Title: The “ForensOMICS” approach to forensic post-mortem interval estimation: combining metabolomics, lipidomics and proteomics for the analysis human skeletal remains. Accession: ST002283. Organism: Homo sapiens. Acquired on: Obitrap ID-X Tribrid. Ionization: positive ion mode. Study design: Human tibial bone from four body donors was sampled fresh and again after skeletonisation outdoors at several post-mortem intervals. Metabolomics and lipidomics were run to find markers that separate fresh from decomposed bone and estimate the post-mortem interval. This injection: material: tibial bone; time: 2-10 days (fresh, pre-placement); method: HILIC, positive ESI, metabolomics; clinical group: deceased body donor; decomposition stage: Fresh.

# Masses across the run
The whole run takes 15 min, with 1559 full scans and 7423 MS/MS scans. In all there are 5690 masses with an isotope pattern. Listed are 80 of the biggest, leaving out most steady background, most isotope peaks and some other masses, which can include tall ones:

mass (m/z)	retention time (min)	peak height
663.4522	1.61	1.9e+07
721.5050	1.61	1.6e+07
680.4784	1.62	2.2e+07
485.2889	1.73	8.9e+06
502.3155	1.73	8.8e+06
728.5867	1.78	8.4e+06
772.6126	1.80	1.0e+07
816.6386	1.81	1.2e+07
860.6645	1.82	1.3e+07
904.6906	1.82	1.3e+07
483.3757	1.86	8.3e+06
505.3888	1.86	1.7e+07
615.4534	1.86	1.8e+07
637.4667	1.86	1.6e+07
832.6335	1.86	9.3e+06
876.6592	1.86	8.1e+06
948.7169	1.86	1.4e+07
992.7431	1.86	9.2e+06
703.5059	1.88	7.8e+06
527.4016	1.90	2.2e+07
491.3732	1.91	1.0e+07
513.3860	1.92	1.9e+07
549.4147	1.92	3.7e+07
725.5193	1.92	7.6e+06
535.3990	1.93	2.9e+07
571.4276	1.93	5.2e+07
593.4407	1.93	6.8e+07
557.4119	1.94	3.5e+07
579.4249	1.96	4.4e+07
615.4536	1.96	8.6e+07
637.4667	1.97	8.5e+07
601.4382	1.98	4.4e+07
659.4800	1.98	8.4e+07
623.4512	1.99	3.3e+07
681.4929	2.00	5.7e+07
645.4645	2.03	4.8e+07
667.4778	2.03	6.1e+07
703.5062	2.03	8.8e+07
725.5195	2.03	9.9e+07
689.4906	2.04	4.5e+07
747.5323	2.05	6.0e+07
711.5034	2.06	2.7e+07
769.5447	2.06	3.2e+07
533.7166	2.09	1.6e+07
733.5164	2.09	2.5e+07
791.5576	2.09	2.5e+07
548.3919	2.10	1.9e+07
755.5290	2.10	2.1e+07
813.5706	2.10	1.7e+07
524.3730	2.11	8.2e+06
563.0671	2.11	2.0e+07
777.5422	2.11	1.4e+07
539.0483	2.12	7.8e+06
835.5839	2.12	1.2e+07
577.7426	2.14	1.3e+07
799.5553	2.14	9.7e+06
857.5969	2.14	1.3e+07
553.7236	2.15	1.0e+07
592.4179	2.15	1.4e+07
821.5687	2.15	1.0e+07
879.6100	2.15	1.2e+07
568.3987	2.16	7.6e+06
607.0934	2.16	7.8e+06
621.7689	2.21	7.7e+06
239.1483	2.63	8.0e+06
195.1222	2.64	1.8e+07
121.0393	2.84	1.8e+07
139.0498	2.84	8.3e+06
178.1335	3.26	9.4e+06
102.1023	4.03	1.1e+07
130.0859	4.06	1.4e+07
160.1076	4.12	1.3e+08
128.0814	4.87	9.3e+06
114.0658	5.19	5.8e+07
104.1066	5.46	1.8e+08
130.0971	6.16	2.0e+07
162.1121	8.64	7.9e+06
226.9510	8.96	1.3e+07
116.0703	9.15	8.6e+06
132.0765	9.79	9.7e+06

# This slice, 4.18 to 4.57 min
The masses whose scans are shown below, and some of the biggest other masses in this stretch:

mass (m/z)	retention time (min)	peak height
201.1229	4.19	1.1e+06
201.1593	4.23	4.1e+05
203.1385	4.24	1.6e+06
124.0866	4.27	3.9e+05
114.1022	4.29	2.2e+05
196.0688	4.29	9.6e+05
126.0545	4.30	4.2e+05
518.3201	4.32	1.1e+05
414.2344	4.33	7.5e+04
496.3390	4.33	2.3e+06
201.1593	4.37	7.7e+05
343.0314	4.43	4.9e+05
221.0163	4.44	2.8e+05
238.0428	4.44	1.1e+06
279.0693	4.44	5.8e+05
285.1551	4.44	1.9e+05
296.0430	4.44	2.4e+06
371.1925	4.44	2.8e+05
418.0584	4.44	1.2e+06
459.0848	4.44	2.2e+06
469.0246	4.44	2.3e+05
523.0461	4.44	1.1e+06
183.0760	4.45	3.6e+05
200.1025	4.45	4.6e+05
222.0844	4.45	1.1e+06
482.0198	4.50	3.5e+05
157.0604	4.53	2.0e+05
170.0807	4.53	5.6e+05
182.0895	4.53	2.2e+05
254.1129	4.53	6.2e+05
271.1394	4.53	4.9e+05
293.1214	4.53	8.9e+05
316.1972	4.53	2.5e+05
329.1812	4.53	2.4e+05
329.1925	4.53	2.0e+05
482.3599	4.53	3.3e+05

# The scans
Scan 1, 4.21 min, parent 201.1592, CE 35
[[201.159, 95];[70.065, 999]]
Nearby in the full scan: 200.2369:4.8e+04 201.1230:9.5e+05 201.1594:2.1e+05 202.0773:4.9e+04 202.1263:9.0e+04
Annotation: Likely formula C10H20N2O2 ([M+H]+, ion C10H21N2O2+). Class: Carboxylic acids and derivatives. The spectrum may be mixed.
Peak formulas, by exact mass:
70.065 = C4H8N+
201.159 = C10H21N2O2+ (precursor)

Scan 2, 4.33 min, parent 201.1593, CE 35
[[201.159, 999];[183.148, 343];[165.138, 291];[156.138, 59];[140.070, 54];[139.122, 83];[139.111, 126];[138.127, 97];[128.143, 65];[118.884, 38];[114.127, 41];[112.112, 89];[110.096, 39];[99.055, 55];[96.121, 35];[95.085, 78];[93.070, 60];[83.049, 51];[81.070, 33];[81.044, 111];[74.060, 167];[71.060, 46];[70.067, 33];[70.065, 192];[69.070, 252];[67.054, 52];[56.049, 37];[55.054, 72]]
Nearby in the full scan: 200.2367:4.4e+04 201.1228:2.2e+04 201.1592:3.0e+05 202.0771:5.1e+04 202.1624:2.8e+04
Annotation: Ion formula C10H21N2O2+; adduct and structure open.
Peak formulas, by exact mass:
55.054 = C4H7+
56.049 = C3H6N+
67.054 = C5H7+
69.070 = C5H9+
70.065 = C4H8N+
71.060 = C3H7N2+
74.060 = C3H8NO+
81.044 = C4H5N2+
81.070 = C6H9+
83.049 = C5H7O+
93.070 = C7H9+
95.085 = C7H11+
99.055 = C4H7N2O+
110.096 = C7H12N+ (loss of C3H9NO2)
112.112 = C7H14N+ (loss of C3H7NO2)
114.127 = C7H16N+ (loss of C3H5NO2)
128.143 = C8H18N+ (loss of C2H3NO2)
138.127 = C9H16N+ (loss of CH5NO2)
139.111 = C9H15O+ (loss of CH6N2O)
139.122 = C8H15N2+ (loss of C2H6O2)
156.138 = C9H18NO+ (loss of CH3NO)
165.138 = C10H17N2+ (loss of 2 H2O)
183.148 = C10H19N2O+ (loss of H2O)
201.159 = C10H21N2O2+ (precursor)

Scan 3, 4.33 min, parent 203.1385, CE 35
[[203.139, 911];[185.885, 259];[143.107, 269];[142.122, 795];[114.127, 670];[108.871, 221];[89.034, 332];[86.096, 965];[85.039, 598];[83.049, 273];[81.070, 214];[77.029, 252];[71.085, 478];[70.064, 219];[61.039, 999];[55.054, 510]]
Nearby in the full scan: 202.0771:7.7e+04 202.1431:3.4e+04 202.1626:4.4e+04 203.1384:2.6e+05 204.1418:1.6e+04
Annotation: Ion formula C9H19N2O3+; adduct and structure open.
Peak formulas, by exact mass:
55.054 = C4H7+
71.085 = C5H11+
81.070 = C6H9+
83.049 = C5H7O+
85.039 = C3H5N2O+
86.096 = C5H12N+
89.034 = C2H5N2O2+
114.127 = C7H16N+ (loss of C2H3NO3)
142.122 = C8H16NO+ (loss of CH3NO2)
143.107 = C8H15O2+ (loss of CH4N2O)
203.139 = C9H19N2O3+ (precursor)

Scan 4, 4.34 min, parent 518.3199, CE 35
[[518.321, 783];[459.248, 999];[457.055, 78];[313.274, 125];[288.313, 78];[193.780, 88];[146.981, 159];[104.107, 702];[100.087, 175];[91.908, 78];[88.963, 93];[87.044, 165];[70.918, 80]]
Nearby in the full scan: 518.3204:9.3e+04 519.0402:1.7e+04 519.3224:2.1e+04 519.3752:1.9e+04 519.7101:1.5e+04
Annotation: Ion formula C24H50NNaO7P+; adduct and structure open.

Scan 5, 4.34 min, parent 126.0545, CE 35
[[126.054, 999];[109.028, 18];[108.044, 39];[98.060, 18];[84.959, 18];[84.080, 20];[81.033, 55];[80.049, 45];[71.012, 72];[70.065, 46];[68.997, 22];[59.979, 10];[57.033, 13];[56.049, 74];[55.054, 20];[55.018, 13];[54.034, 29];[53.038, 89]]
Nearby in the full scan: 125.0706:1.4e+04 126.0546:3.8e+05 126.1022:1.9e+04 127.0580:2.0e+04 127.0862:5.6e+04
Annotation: Ion formula C6H8NO2+; adduct and structure open.
Peak formulas, by exact mass:
53.038 = C4H5+ (loss of C2H3NO2)
54.034 = C3H4N+ (loss of C3H4O2)
55.018 = C3H3O+ (loss of C3H5NO)
55.054 = C4H7+ (loss of C2HNO2)
56.049 = C3H6N+ (loss of C3H2O2)
57.033 = C3H5O+ (loss of C3H3NO)
68.997 = C3HO2+ (loss of C3H7N)
70.065 = C4H8N+ (loss of C2O2)
71.012 = C3H3O2+ (loss of C3H5N)
80.049 = C5H6N+ (loss of CH2O2)
81.033 = C5H5O+ (loss of CH3NO)
98.060 = C5H8NO+ (loss of CO)
108.044 = C6H6NO+ (loss of H2O)
109.028 = C6H5O2+ (loss of NH3)
126.054 = C6H8NO2+ (precursor)

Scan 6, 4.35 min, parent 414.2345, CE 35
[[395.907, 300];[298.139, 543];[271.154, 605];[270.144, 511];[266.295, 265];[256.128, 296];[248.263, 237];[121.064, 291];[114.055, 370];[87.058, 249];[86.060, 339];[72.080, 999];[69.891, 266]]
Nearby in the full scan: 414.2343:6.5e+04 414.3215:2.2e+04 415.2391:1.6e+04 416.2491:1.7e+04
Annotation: No confident formula. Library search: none.

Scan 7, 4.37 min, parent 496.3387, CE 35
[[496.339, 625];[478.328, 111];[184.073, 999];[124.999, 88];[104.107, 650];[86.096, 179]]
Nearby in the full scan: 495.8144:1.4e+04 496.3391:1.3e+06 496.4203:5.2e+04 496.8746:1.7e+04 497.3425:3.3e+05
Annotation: Lipid: LPC 16:0 (C24H50NO7P, [M+H]+). The spectrum gives chain length, not branching or attachment site.
Peak formulas, by exact mass:
86.096 = C5H12N+
104.107 = C5H14NO+
124.999 = C2H6O4P+
184.073 = C5H15NO4P+
478.328 = C24H49NO6P+ (loss of H2O)
496.339 = C24H51NO7P+ (precursor)

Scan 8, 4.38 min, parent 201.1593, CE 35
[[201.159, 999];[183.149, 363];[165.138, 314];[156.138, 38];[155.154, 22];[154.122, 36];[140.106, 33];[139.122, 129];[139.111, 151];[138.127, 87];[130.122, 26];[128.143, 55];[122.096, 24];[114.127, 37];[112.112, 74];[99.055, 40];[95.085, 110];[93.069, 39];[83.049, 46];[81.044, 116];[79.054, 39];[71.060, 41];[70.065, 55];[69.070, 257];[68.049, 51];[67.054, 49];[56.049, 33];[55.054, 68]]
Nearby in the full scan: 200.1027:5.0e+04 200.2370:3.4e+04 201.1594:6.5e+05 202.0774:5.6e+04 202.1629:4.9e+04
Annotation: Likely formula C10H20N2O2 ([M+H]+, ion C10H21N2O2+).
Peak formulas, by exact mass:
55.054 = C4H7+
56.049 = C3H6N+
67.054 = C5H7+
68.049 = C4H6N+
69.070 = C5H9+
70.065 = C4H8N+
71.060 = C3H7N2+
79.054 = C6H7+
81.044 = C4H5N2+
83.049 = C5H7O+
93.069 = C7H9+
95.085 = C7H11+
99.055 = C4H7N2O+
112.112 = C7H14N+ (loss of C3H7NO2)
114.127 = C7H16N+ (loss of C3H5NO2)
122.096 = C8H12N+
128.143 = C8H18N+ (loss of C2H3NO2)
130.122 = C7H16NO+ (loss of C3H5NO)
138.127 = C9H16N+ (loss of CH5NO2)
139.111 = C9H15O+ (loss of CH6N2O)
139.122 = C8H15N2+ (loss of C2H6O2)
140.106 = C8H14NO+ (loss of C2H7NO)
154.122 = C9H16NO+ (loss of CH5NO)
155.154 = C9H19N2+ (loss of CH2O2)
156.138 = C9H18NO+ (loss of CH3NO)
165.138 = C10H17N2+ (loss of 2 H2O)
183.149 = C10H19N2O+ (loss of H2O)
201.159 = C10H21N2O2+ (precursor)

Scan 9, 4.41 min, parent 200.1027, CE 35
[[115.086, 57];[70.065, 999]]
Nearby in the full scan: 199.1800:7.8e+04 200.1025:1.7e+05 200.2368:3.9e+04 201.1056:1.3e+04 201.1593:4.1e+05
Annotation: Likely formula C8H13N3O3 ([M+H]+, ion C8H14N3O3+). Class: Carboxylic acids and derivatives.
Peak formulas, by exact mass:
70.065 = C4H8N+
115.086 = C5H11N2O+ (loss of C3H3NO2)
Structure candidates for C8H13N3O3 [M+H]+, most likely first:
0.42 1-(2-formamidoacetyl)pyrrolidine-2-carboxamide, NC(=O)C1CCCN1C(=O)CNC=O
0.58 something else

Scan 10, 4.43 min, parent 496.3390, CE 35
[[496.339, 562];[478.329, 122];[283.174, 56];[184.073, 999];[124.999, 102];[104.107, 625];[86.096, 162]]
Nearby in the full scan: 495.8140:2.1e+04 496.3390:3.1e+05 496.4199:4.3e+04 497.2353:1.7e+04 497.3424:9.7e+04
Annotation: LPC 16:0, C24H50NO7P, [M+H]+; lysophosphatidylcholine by its class-specific fragments. The spectrum gives chain length, not branching or attachment site.
Peak formulas, by exact mass:
86.096 = C5H12N+
104.107 = C5H14NO+
124.999 = C2H6O4P+
184.073 = C5H15NO4P+
496.339 = C24H51NO7P+ (precursor)

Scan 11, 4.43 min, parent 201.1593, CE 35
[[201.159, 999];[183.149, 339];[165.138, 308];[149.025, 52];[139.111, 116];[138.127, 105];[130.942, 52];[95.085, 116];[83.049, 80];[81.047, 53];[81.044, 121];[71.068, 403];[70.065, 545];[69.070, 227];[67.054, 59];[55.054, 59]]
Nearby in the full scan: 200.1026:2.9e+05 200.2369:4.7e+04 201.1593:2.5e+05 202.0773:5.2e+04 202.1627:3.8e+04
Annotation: Ion formula C10H21N2O2+; adduct and structure open.
Peak formulas, by exact mass:
55.054 = C4H7+
67.054 = C5H7+
69.070 = C5H9+
70.065 = C4H8N+
81.044 = C4H5N2+
83.049 = C5H7O+
95.085 = C7H11+
138.127 = C9H16N+ (loss of CH5NO2)
139.111 = C9H15O+ (loss of CH6N2O)
165.138 = C10H17N2+ (loss of 2 H2O)
183.149 = C10H19N2O+ (loss of H2O)
201.159 = C10H21N2O2+ (precursor)

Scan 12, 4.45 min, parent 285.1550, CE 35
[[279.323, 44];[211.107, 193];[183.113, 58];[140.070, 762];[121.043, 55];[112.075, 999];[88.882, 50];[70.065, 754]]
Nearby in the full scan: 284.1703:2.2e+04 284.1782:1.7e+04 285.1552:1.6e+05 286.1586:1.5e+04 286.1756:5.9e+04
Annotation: Likely formula C12H20N4O4 ([M+H]+, ion C12H21N4O4+).
Peak formulas, by exact mass:
70.065 = C4H8N+
112.075 = C6H10NO+
140.070 = C7H10NO2+
211.107 = C10H15N2O3+ (loss of C2H6N2O)
Structure candidates for C12H20N4O4 [M+H]+, most likely first:
0.23 CC(=O)N1CCCC1C(=O)NC(C)C(=O)NCC(N)=O (in silico)
0.77 something else

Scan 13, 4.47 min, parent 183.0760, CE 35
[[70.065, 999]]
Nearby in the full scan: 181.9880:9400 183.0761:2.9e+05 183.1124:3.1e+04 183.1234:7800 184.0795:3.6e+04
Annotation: Likely formula C8H10N2O3 ([M+H]+, ion C8H11N2O3+).
Peak formulas, by exact mass:
70.065 = C4H8N+
Structure candidates for C8H10N2O3 [M+H]+, most likely first:
0.25 2-[(2S)-pyrrolidin-2-yl]-1,3-oxazole-4-carboxylic acid, O=C(O)c1coc(C2CCCN2)n1
0.75 something else

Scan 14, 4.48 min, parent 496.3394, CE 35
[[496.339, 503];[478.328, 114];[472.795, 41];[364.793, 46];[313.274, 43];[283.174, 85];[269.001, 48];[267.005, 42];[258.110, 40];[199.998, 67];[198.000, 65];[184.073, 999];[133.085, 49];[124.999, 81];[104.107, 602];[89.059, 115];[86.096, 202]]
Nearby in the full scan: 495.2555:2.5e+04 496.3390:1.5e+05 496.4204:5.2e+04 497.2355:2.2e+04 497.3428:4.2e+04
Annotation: Fragments are those of a lysophosphatidylcholine. Mass fits LPC 16:0, C24H50NO7P, as [M+H]+. Branching and the place of the chain on the backbone are not determined.
Peak formulas, by exact mass:
86.096 = C5H12N+
104.107 = C5H14NO+
124.999 = C2H6O4P+
184.073 = C5H15NO4P+
478.328 = C24H49NO6P+ (loss of H2O)
496.339 = C24H51NO7P+ (precursor)

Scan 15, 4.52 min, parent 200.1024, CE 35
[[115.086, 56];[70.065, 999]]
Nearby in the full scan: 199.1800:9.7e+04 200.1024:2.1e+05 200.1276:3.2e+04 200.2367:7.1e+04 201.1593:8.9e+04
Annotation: Elutes with scan 13, and the two masses fit one molecule, C8H10N2O3, as [M+H]+ there and [M+NH4]+ here. So this ion is probably C8H14N3O3+.
Peak formulas, by exact mass:
70.065 = C4H8N+
115.086 = C5H11N2O+ (loss of C3H3NO2)
Structure candidates for C8H13N3O3 [M+H]+, most likely first:
0.42 1-(2-formamidoacetyl)pyrrolidine-2-carboxamide, NC(=O)C1CCCN1C(=O)CNC=O
0.58 something else

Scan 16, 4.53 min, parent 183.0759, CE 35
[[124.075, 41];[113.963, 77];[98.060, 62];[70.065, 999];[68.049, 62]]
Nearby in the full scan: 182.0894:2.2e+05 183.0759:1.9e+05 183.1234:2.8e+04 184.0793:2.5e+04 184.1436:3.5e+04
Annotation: Ion formula C8H11N2O3+; adduct and structure open.
Peak formulas, by exact mass:
68.049 = C4H6N+
70.065 = C4H8N+
98.060 = C5H8NO+ (loss of C3H3NO2)
124.075 = C7H10NO+ (loss of CHNO2)

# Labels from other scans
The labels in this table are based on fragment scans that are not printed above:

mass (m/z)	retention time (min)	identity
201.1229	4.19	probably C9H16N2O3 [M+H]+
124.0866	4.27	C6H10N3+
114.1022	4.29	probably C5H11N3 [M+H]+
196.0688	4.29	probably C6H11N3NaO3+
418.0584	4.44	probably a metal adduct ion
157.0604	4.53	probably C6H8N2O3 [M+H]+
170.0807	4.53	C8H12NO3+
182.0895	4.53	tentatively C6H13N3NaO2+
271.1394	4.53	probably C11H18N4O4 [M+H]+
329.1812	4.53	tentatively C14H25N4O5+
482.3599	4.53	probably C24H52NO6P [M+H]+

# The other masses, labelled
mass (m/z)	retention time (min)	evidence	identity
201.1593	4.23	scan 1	probably C10H20N2O2 [M+H]+ (the spectrum may be mixed)
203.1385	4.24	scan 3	C9H19N2O3+
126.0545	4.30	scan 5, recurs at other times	C6H8NO2+ (perhaps background, or a peak's tail)
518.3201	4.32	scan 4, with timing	probably [M+Na]+ of the molecule that gives 496.3390 (LPC 16:0)
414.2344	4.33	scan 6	not assigned
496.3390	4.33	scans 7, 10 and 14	LPC 16:0, C24H50NO7P [M+H]+
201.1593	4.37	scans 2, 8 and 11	probably C10H20N2O2 [M+H]+
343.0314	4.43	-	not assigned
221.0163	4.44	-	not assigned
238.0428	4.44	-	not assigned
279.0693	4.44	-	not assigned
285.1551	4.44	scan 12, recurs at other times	probably C12H20N4O4 [M+H]+ (perhaps background, or a peak's tail)
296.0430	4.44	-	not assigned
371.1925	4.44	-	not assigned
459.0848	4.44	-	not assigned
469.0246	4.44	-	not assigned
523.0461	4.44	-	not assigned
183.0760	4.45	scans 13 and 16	probably C8H10N2O3 [M+H]+
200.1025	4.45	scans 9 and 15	probably C8H13N3O3 [M+H]+
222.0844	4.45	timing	probably [M+Na]+ of the molecule that gives 200.1025 (C8H13N3O3)
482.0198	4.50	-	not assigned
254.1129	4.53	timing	probably [M+H-NH3]+ of the molecule that gives 271.1394 (C11H18N4O4)
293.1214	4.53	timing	probably [M+Na]+ of the molecule that gives 271.1394 (C11H18N4O4)
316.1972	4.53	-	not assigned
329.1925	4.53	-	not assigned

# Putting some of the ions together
- At 4.33 min, 2 masses probably come from one molecule, LPC 16:0 (C24H50NO7P): 496.3390 [M+H]+ and 518.3201 [M+Na]+.
- At 4.45 min, 2 masses probably come from one molecule, C8H13N3O3: 200.1025 [M+H]+ and 222.0844 [M+Na]+.
- At 4.53 min, 3 masses probably come from one molecule, C11H18N4O4: 271.1394 [M+H]+, 293.1214 [M+Na]+ and 254.1129 [M+H-NH3]+.